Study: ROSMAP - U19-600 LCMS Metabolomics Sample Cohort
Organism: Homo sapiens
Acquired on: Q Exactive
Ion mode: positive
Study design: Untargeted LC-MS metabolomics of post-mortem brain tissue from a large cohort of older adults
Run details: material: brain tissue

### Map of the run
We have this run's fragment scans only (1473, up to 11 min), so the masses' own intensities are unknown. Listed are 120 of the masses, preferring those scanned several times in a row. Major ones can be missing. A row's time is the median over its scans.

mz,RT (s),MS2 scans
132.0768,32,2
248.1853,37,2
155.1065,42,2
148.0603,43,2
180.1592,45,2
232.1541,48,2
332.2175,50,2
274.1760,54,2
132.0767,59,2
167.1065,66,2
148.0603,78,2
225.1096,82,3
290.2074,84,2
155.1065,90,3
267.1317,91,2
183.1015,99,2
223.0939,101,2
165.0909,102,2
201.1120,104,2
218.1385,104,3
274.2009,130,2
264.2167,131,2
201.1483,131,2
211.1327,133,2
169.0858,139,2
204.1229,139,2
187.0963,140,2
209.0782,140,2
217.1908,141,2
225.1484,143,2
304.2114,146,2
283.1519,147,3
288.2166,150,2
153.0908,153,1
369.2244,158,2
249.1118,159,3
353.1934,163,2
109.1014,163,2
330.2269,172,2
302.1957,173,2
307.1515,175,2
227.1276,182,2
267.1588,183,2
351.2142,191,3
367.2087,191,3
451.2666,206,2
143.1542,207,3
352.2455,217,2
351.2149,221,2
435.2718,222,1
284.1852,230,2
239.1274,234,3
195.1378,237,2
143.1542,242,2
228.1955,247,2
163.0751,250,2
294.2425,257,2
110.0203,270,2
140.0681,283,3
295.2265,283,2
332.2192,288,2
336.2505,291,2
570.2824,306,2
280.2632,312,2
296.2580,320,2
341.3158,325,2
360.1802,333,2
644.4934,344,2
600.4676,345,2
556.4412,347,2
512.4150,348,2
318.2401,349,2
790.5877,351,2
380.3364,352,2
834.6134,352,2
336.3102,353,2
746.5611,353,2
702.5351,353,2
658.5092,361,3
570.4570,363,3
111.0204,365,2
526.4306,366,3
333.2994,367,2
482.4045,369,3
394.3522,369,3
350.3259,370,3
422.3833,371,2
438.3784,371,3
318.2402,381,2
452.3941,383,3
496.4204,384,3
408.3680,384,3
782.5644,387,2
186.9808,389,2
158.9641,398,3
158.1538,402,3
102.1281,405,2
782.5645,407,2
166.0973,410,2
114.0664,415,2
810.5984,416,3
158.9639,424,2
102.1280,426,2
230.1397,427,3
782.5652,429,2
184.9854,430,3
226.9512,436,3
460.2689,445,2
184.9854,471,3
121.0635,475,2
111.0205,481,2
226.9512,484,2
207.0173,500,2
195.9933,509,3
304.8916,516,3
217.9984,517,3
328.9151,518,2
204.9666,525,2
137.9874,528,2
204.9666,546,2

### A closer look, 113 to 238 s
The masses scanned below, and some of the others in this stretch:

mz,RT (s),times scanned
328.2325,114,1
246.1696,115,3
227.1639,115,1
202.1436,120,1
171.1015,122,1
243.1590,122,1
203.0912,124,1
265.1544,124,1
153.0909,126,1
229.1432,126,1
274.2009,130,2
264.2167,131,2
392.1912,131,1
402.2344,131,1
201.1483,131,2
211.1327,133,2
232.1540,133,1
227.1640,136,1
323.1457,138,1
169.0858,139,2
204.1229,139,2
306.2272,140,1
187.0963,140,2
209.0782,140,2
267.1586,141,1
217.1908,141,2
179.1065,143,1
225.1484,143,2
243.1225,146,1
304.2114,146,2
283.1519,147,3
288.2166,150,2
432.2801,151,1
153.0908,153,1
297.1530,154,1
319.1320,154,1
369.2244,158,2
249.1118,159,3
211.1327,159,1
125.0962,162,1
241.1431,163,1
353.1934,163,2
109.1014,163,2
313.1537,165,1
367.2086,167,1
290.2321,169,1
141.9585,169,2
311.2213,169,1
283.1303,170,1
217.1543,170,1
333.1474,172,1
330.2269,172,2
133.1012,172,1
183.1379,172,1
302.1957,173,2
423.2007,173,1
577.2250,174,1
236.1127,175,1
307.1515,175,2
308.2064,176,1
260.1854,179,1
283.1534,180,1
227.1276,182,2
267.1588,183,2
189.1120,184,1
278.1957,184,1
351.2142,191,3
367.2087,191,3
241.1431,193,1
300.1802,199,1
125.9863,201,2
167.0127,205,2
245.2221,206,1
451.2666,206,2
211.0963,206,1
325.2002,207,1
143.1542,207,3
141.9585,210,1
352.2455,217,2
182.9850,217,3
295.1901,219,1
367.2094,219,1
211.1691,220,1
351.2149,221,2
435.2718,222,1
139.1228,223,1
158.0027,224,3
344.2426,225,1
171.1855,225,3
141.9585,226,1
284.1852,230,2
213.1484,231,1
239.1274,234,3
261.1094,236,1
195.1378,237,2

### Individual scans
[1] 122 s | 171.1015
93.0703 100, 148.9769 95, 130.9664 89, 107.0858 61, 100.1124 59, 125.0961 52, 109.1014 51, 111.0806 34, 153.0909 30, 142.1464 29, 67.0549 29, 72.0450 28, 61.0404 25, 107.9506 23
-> C9H15O3+; most likely C9H14O3 as [M+H]+. No structure assigned.
Peaks:
- 153.0909 = C9H13O2+
- 125.0961 = C8H13O+
- 111.0806 = C7H11O+
- 109.1014 = C8H13+
- 107.0858 = C8H11+
- 93.0703 = C7H9+
- 67.0549 = C5H7+

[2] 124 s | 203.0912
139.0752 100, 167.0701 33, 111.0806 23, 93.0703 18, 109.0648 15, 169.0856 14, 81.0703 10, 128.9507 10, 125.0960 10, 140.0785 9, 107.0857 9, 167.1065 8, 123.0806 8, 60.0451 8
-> C9H15O5+; most likely C9H14O5 as [M+H]+. No structure assigned.
Peaks:
- 167.0701 = C9H11O3+
- 139.0752 = C8H11O2+
- 125.0960 = C8H13O+
- 123.0806 = C8H11O+
- 111.0806 = C7H11O+
- 109.0648 = C7H9O+
- 107.0857 = C8H11+
- 93.0703 = C7H9+
- 81.0703 = C6H9+

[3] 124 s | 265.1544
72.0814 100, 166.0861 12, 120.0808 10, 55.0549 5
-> [M+H]+, C14H20N2O3, CC(C)C(N)C(=O)NC(Cc1ccccc1)C(=O)O, Valylphenylalanine [level 2] No standard was run, so an isomer is possible. Compound class: Carboxylic acids and derivatives.
Peaks:
- 166.0861 = C9H12NO2+ (piece *NC(Cc1ccccc1)C(=O)O)
- 120.0808 = C8H10N+ phenylalanine immonium
- 72.0814 = C4H10N+ valine immonium
- 55.0549 = C4H7+

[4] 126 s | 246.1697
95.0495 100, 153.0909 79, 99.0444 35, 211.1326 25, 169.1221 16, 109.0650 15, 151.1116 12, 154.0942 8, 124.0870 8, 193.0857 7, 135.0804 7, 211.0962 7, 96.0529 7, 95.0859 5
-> C12H24NO4+; most likely C12H20O4 as [M+NH4]+. No structure assigned.
Peaks:
- 211.1326 = C12H19O3+
- 169.1221 = C10H17O2+
- 153.0909 = C9H13O2+
- 151.1116 = C10H15O+
- 135.0804 = C9H11O+
- 109.0650 = C7H9O+
- 99.0444 = C5H7O2+
- 95.0859 = C7H11+
- 95.0495 = C6H7O+

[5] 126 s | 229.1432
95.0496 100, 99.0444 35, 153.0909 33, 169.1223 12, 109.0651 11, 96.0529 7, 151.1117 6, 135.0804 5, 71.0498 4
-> C12H21O4+; most likely C12H20O4 as [M+H]+. No structure assigned.
Peaks:
- 169.1223 = C10H17O2+
- 153.0909 = C9H13O2+
- 151.1117 = C10H15O+
- 135.0804 = C9H11O+
- 109.0651 = C7H9O+
- 99.0444 = C5H7O2+
- 95.0496 = C6H7O+
- 71.0498 = C4H7O+

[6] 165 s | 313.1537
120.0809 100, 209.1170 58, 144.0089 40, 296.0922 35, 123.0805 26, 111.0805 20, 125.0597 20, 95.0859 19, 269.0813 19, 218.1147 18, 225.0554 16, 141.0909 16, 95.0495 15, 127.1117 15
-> Tentatively Phe-Phe, NC(Cc1ccccc1)C(=O)NC(Cc1ccccc1)C(=O)O or a related isomer (C18H20N2O3, [M+H]+). A better scan would help confirm this.
Peaks:
- 225.0554 = C14H9O3+
- 209.1170 = C12H17O3+
- 141.0909 = C8H13O2+
- 127.1117 = C8H15O+
- 125.0597 = C7H9O2+
- 123.0805 = C8H11O+
- 120.0809 = C8H10N+
- 111.0805 = C7H11O+
- 95.0859 = C7H11+
- 95.0495 = C6H7O+

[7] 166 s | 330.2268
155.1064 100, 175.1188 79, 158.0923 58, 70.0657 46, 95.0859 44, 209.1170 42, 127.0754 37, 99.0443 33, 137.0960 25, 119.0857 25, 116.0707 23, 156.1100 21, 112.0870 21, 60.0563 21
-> Composition C17H32NO5+; not identified further. A better scan would help confirm this.
Peaks:
- 155.1064 = C9H15O2+
- 137.0960 = C9H13O+
- 127.0754 = C7H11O2+
- 119.0857 = C9H11+
- 99.0443 = C5H7O2+
- 95.0859 = C7H11+

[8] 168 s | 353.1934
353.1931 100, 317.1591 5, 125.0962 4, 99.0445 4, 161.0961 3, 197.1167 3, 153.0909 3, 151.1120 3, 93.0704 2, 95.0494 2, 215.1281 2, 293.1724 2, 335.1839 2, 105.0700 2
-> Best ion formula, uncertain: C17H30NaO6+. A better scan would help confirm this.
Peaks:
- 353.1931 = C17H30NaO6+ (precursor)
- 335.1839 = C17H28NaO5+
- 293.1724 = C15H26NaO4+
- 215.1281 = C11H19O4+
- 197.1167 = C11H17O3+
- 161.0961 = C11H13O+
- 153.0909 = C9H13O2+
- 151.1120 = C10H15O+
- 125.0962 = C8H13O+
- 105.0700 = C8H9+
- 99.0445 = C5H7O2+
- 95.0494 = C6H7O+
- 93.0704 = C7H9+

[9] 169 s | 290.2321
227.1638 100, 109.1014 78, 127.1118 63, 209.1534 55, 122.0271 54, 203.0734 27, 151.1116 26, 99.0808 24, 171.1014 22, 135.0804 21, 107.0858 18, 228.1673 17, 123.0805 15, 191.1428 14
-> C15H32NO4+; most likely C15H28O4 as [M+NH4]+. No structure assigned.
Peaks:
- 227.1638 = C13H23O3+
- 209.1534 = C13H21O2+
- 191.1428 = C13H19O+
- 151.1116 = C10H15O+
- 135.0804 = C9H11O+
- 127.1118 = C8H15O+
- 123.0805 = C8H11O+
- 109.1014 = C8H13+
- 107.0858 = C8H11+
- 99.0808 = C6H11O+

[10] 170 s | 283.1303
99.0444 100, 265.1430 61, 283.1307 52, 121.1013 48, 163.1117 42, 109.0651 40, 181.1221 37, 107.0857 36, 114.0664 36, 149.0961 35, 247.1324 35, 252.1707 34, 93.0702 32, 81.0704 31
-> C13H24KO4+; most likely C13H24O4 as [M+K]+. No structure assigned. This ion alone may not settle the call.
Peaks:
- 283.1307 = C13H24KO4+ (precursor)
- 181.1221 = C11H17O2+
- 163.1117 = C11H15O+
- 149.0961 = C10H13O+
- 121.1013 = C9H13+
- 109.0651 = C7H9O+
- 107.0857 = C8H11+
- 99.0444 = C5H7O2+
- 93.0702 = C7H9+
- 81.0704 = C6H9+

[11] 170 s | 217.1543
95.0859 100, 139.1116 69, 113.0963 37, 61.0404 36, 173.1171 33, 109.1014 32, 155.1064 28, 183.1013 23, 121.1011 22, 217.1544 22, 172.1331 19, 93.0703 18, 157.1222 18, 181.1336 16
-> C10H21N2O3+; most likely C10H20N2O3 as [M+H]+. No structure assigned. A better scan would help confirm this.
Peaks:
- 217.1544 = C10H21N2O3+ (precursor)
- 181.1336 = C10H17N2O+
- 173.1171 = C9H17O3+
- 172.1331 = C9H18NO2+
- 157.1222 = C9H17O2+
- 155.1064 = C9H15O2+
- 139.1116 = C9H15O+
- 121.1011 = C9H13+
- 113.0963 = C7H13O+
- 109.1014 = C8H13+
- 95.0859 = C7H11+
- 93.0703 = C7H9+

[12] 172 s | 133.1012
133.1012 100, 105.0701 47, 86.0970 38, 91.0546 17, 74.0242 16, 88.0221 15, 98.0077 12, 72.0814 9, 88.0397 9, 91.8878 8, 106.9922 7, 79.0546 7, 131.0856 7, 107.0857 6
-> Mass differences fit C2H4 to 105.0701, C3H6 to 91.0546. By mass alone: 131.0856 C10H11+, 107.0857 C8H11+, 105.0701 C8H9+, 91.0546 C7H7+, 79.0546 C6H7+.

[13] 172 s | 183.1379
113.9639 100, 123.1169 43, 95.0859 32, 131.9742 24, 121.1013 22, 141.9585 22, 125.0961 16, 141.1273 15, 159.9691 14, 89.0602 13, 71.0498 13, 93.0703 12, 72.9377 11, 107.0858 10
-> C11H19O2+; most likely C11H18O2 as [M+H]+. No structure assigned.
Peaks:
- 141.1273 = C9H17O+
- 125.0961 = C8H13O+
- 123.1169 = C9H15+
- 121.1013 = C9H13+
- 107.0858 = C8H11+
- 95.0859 = C7H11+
- 93.0703 = C7H9+
- 71.0498 = C4H7O+

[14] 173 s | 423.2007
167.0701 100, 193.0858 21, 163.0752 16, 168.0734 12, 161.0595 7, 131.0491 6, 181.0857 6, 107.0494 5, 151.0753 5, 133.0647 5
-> [M+H]+ of C22H30O8; best candidate, uncertain: 5,5'-Dimethoxysecoisolariciresinol, COc1cc(CC(CO)C(CO)Cc2cc(OC)c(O)c(OC)c2)cc(OC)c1O. Class: Dibenzylbutane lignans.
Possible structures for C22H30O8 [M+H]+ (probability):
- 5,5'-Dimethoxysecoisolariciresinol, COc1cc(CC(CO)C(CO)Cc2cc(OC)c(O)c(OC)c2)cc(OC)c1O (0.56)
- COc1cc(CC(O)C(O)CC(O)CCc2cc(OC)c(O)c(OC)c2)ccc1O (0.04)
- something else (0.40)
Peaks:
- 193.0858 = C11H13O3+
- 181.0857 = C10H13O3+
- 167.0701 = C9H11O3+
- 163.0752 = C10H11O2+
- 161.0595 = C10H9O2+
- 151.0753 = C9H11O2+
- 133.0647 = C9H9O+
- 131.0491 = C9H7O+
- 107.0494 = C7H7O+

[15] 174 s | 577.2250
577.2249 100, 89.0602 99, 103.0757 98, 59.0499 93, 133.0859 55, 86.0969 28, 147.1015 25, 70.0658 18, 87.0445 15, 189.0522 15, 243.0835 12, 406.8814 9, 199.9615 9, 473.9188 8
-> By mass alone: 147.1015 C7H15O3+, 133.0859 C6H13O3+, 103.0757 C5H11O2+, 89.0602 C4H9O2+, 87.0445 C4H7O2+, 86.0969 C5H12N+.

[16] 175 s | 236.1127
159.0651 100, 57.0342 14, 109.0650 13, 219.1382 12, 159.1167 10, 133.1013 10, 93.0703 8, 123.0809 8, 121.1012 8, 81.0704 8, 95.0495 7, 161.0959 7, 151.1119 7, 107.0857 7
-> Best ion formula, uncertain: C9H18NO6+.
Possible structures for C9H14O6 [M+NH4]+ (probability):
- triacetin, CC(=O)OCC(COC(C)=O)OC(C)=O (0.22)
- something else (0.78)
Peaks:
- 159.0651 = C7H11O4+
- 123.0809 = C8H11O+
- 109.0650 = C7H9O+
- 107.0857 = C8H11+
- 95.0495 = C6H7O+
- 93.0703 = C7H9+
- 81.0704 = C6H9+
- 57.0342 = C3H5O+

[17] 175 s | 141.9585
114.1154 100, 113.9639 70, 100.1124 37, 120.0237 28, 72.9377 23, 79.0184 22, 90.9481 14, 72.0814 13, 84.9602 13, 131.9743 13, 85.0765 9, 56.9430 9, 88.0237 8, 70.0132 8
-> Probably not a sample metabolite as such: iron adduct ion, FeC3H4NO2+.

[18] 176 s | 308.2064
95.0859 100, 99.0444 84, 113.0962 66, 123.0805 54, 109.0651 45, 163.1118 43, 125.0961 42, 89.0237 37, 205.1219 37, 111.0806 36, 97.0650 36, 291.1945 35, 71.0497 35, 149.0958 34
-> C14H30NO6+; most likely C14H26O6 as [M+NH4]+. No structure assigned.
Peaks:
- 205.1219 = C13H17O2+
- 163.1118 = C11H15O+
- 149.0958 = C10H13O+
- 125.0961 = C8H13O+
- 123.0805 = C8H11O+
- 113.0962 = C7H13O+
- 111.0806 = C7H11O+
- 109.0651 = C7H9O+
- 99.0444 = C5H7O2+
- 97.0650 = C6H9O+
- 95.0859 = C7H11+
- 89.0237 = C3H5O3+
- 71.0497 = C4H7O+

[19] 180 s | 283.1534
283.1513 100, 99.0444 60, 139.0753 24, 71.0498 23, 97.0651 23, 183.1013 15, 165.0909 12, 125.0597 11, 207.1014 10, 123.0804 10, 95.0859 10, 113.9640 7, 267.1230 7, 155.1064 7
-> By mass alone: 155.1064 C9H15O2+, 125.0597 C7H9O2+, 123.0804 C8H11O+, 99.0444 C5H7O2+, 97.0651 C6H9O+, 95.0859 C7H11+.

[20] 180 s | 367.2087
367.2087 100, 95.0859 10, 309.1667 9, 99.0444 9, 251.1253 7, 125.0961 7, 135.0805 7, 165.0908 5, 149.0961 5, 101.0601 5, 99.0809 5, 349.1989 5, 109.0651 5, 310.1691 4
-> Best ion formula, uncertain: C18H32NaO6+.
Peaks:
- 367.2087 = C18H32NaO6+ (precursor)
- 349.1989 = C18H30NaO5+
- 309.1667 = C15H26NaO5+
- 251.1253 = C12H20NaO4+
- 165.0908 = C10H13O2+
- 149.0961 = C10H13O+
- 135.0805 = C9H11O+
- 125.0961 = C8H13O+
- 109.0651 = C7H9O+
- 101.0601 = C5H9O2+
- 99.0809 = C6H11O+
- 99.0444 = C5H7O2+
- 95.0859 = C7H11+

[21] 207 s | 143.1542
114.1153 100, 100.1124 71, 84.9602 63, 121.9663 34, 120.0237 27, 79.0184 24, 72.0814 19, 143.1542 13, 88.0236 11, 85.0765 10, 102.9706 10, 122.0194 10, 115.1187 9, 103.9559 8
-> C8H19N2+; most likely C8H18N2 as [M+H]+. No structure assigned.
Peaks:
- 143.1542 = C8H19N2+ (precursor)
- 100.1124 = C6H14N+
- 85.0765 = C4H9N2+
- 72.0814 = C4H10N+

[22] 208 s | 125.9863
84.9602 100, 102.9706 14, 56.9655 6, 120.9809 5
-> Probably not a sample metabolite as such: calcium adduct ion, CaC3H4NO2+.

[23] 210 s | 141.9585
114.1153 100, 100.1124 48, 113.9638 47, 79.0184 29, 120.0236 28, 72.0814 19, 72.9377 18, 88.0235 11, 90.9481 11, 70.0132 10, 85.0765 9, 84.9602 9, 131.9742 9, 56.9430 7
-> Probably not a sample metabolite as such: iron adduct ion, FeC3H4NO2+. A better scan would help confirm this.

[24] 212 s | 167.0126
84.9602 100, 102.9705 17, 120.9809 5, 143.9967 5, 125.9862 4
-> Likely inorganic or metal-containing ion.

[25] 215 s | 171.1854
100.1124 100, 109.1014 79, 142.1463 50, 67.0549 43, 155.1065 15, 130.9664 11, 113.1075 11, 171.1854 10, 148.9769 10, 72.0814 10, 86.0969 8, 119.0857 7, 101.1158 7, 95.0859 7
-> C10H23N2+; most likely C10H22N2 as [M+H]+. No structure assigned.
Peaks:
- 171.1854 = C10H23N2+ (precursor)
- 113.1075 = C6H13N2+
- 100.1124 = C6H14N+
- 86.0969 = C5H12N+
- 72.0814 = C4H10N+
- 67.0549 = C5H7+

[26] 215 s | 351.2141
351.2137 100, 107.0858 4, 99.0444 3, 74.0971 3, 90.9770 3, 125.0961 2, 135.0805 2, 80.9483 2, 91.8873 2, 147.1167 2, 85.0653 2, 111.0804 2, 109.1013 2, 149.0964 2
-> Best ion formula, uncertain: C18H32NaO5+. This ion alone may not settle the call.
Peaks:
- 351.2137 = C18H32NaO5+ (precursor)
- 149.0964 = C10H13O+
- 147.1167 = C11H15+
- 135.0805 = C9H11O+
- 125.0961 = C8H13O+
- 111.0804 = C7H11O+
- 109.1013 = C8H13+
- 107.0858 = C8H11+
- 99.0444 = C5H7O2+
- 85.0653 = C5H9O+

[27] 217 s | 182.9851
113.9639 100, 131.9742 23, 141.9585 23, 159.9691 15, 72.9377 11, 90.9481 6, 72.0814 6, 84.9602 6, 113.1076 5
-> Likely inorganic or metal-containing ion.

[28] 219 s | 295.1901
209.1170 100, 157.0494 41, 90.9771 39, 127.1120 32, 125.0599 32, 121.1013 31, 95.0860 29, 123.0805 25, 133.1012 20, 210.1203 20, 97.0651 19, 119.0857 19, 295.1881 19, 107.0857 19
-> C17H27O4+; most likely C17H26O4 as [M+H]+. No structure assigned.
Peaks:
- 295.1881 = C17H27O4+ (precursor)
- 209.1170 = C12H17O3+
- 157.0494 = C7H9O4+
- 133.1012 = C10H13+
- 127.1120 = C8H15O+
- 125.0599 = C7H9O2+
- 123.0805 = C8H11O+
- 121.1013 = C9H13+
- 119.0857 = C9H11+
- 107.0857 = C8H11+
- 97.0651 = C6H9O+
- 95.0860 = C7H11+

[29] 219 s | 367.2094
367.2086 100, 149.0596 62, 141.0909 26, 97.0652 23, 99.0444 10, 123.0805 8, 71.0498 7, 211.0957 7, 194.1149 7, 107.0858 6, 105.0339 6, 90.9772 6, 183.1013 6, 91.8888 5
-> Best ion formula, uncertain: C18H32NaO6+. A better scan would help confirm this.
Peaks:
- 367.2086 = C18H32NaO6+ (precursor)
- 183.1013 = C10H15O3+
- 149.0596 = C9H9O2+
- 141.0909 = C8H13O2+
- 123.0805 = C8H11O+
- 107.0858 = C8H11+
- 105.0339 = C7H5O+
- 99.0444 = C5H7O2+
- 97.0652 = C6H9O+
- 71.0498 = C4H7O+

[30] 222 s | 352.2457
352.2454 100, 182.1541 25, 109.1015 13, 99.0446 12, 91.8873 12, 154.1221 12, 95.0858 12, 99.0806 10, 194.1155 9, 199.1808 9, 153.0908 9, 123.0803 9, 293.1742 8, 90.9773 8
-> Best ion formula, uncertain: C18H35NNaO4+. This ion alone may not settle the call.
Peaks:
- 352.2454 = C18H35NNaO4+ (precursor)
- 194.1155 = C9H17NNaO2+
- 182.1541 = C11H20NO+
- 154.1221 = C9H16NO+
- 153.0908 = C9H13O2+
- 123.0803 = C8H11O+
- 109.1015 = C8H13+
- 99.0806 = C6H11O+
- 99.0446 = C5H7O2+
- 95.0858 = C7H11+

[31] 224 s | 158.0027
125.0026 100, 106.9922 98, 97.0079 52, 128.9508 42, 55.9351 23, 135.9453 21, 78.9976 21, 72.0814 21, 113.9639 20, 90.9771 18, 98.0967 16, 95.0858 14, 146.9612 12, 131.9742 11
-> Unknown.

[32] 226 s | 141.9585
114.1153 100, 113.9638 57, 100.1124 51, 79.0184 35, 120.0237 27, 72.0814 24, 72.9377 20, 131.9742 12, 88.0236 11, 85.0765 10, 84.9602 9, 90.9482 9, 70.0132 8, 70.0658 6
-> Probably not a sample metabolite as such: iron adduct ion, FeC3H4NO2+. A better scan would help confirm this.

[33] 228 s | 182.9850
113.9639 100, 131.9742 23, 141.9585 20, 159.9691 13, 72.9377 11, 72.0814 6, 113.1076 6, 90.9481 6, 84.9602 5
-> Likely inorganic or metal-containing ion.

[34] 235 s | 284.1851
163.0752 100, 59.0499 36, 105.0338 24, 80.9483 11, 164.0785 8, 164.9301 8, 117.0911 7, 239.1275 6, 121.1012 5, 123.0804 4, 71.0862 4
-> Best ion formula, uncertain: C15H26NO4+. Much of the strong signal is not assigned to this ion.

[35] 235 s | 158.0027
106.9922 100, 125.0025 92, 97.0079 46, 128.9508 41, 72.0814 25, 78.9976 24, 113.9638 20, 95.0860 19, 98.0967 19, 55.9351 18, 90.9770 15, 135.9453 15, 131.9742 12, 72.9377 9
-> Unassigned.

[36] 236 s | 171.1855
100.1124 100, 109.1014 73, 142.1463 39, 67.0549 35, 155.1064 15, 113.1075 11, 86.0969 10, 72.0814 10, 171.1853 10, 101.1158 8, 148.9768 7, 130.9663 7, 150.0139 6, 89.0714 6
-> C10H23N2+; most likely C10H22N2 as [M+H]+. No structure assigned.
Peaks:
- 171.1853 = C10H23N2+ (precursor)
- 113.1075 = C6H13N2+
- 100.1124 = C6H14N+
- 86.0969 = C5H12N+
- 72.0814 = C4H10N+
- 67.0549 = C5H7+

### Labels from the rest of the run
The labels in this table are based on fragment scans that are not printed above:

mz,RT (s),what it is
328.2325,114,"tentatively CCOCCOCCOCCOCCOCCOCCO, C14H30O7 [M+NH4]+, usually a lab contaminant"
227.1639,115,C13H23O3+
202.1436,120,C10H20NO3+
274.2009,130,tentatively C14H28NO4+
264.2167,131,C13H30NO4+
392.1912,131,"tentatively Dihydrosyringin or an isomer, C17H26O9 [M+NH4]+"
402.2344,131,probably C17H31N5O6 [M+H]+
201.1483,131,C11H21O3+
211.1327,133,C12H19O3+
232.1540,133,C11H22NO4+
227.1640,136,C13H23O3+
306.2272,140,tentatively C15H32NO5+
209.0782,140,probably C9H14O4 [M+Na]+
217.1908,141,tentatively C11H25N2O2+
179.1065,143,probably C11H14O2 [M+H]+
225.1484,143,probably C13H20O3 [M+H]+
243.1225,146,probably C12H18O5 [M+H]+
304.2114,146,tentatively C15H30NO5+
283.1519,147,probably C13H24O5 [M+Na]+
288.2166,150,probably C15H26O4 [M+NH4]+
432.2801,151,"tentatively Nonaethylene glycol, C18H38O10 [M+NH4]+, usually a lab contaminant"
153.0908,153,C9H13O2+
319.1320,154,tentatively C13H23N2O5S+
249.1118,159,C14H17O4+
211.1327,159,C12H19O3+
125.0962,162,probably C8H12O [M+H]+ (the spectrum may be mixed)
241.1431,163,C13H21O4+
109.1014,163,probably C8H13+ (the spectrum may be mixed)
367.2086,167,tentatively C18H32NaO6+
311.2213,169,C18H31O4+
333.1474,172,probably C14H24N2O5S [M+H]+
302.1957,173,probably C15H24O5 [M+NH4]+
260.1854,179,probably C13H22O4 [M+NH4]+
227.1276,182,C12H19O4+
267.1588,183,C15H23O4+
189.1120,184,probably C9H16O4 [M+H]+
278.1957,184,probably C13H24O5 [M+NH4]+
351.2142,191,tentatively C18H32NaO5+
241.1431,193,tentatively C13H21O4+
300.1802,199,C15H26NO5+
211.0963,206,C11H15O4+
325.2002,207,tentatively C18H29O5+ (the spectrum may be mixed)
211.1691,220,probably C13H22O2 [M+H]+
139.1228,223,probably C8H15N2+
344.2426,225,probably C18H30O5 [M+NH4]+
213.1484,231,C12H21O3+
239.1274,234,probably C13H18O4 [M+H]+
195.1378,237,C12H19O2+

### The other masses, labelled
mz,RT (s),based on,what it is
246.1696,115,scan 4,probably C12H20O4 [M+NH4]+
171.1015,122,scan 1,probably C9H14O3 [M+H]+
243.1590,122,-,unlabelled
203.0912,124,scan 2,probably C9H14O5 [M+H]+
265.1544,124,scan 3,"putatively Valylphenylalanine, C14H20N2O3 [M+H]+"
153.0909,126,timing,probably [M+H-H2O]+ of the molecule that gives 171.1015 (C9H14O3)
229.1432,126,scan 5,probably C12H20O4 [M+H]+
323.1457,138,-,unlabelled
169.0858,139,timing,probably [M+H-H2O]+ of the molecule that gives 209.0782 (C9H14O4)
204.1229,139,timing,probably [M+NH4]+ of the molecule that gives 209.0782 (C9H14O4)
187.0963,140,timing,probably [M+H]+ of the molecule that gives 209.0782 (C9H14O4)
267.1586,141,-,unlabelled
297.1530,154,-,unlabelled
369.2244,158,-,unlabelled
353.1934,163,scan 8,tentatively C17H30NaO6+
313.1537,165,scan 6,"tentatively Phe-Phe or an isomer, C18H20N2O3 [M+H]+"
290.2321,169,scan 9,probably C15H28O4 [M+NH4]+
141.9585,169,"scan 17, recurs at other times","probably an iron adduct ion (perhaps background, or a peak's tail)"
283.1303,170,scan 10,probably C13H24O4 [M+K]+
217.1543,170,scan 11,probably C10H20N2O3 [M+H]+
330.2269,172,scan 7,probably C17H32NO5+
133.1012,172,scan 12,unlabelled
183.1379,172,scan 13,probably C11H18O2 [M+H]+
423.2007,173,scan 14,"tentatively 5,5'-Dimethoxysecoisolariciresinol, C22H30O8 [M+H]+"
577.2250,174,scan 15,unlabelled
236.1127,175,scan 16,tentatively C9H18NO6+
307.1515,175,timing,probably [M+Na]+ of the molecule that gives 302.1957 (C15H24O5)
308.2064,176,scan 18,probably C14H26O6 [M+NH4]+
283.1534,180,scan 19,unlabelled
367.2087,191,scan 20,tentatively C18H32NaO6+
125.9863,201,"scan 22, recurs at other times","probably a calcium adduct ion (perhaps background, or a peak's tail)"
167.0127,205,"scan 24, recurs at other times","probably an inorganic or metal-containing ion (perhaps background, or a peak's tail)"
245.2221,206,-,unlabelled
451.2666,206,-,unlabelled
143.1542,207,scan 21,probably C8H18N2 [M+H]+
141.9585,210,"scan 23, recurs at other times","probably an iron adduct ion (perhaps background, or a peak's tail)"
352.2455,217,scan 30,tentatively C18H35NNaO4+
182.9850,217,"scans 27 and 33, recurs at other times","probably an inorganic or metal-containing ion (perhaps background, or a peak's tail)"
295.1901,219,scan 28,probably C17H26O4 [M+H]+
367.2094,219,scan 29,tentatively C18H32NaO6+
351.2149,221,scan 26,tentatively C18H32NaO5+
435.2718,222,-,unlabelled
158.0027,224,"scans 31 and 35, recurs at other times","unlabelled (perhaps background, or a peak's tail)"
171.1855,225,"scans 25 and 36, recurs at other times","probably C10H22N2 [M+H]+ (perhaps background, or a peak's tail)"
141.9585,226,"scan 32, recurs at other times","probably an iron adduct ion (perhaps background, or a peak's tail)"
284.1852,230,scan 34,tentatively C15H26NO4+ (the spectrum may be mixed)
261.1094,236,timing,probably [M+Na]+ of the molecule that gives 239.1274 (C13H18O4)

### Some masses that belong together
- At 122 s, 2 masses probably come from one molecule, C9H14O3: 171.1015 [M+H]+ and 153.0909 [M+H-H2O]+.
- At 140 s, 4 masses probably come from one molecule, C9H14O4: 209.0782 [M+Na]+, 187.0963 [M+H]+, 204.1229 [M+NH4]+ and 169.0858 [M+H-H2O]+.
- At 173 s, 2 masses probably come from one molecule, C15H24O5: 302.1957 [M+NH4]+ and 307.1515 [M+Na]+.
- At 234 s, 2 masses probably come from one molecule, C13H18O4: 239.1274 [M+H]+ and 261.1094 [M+Na]+.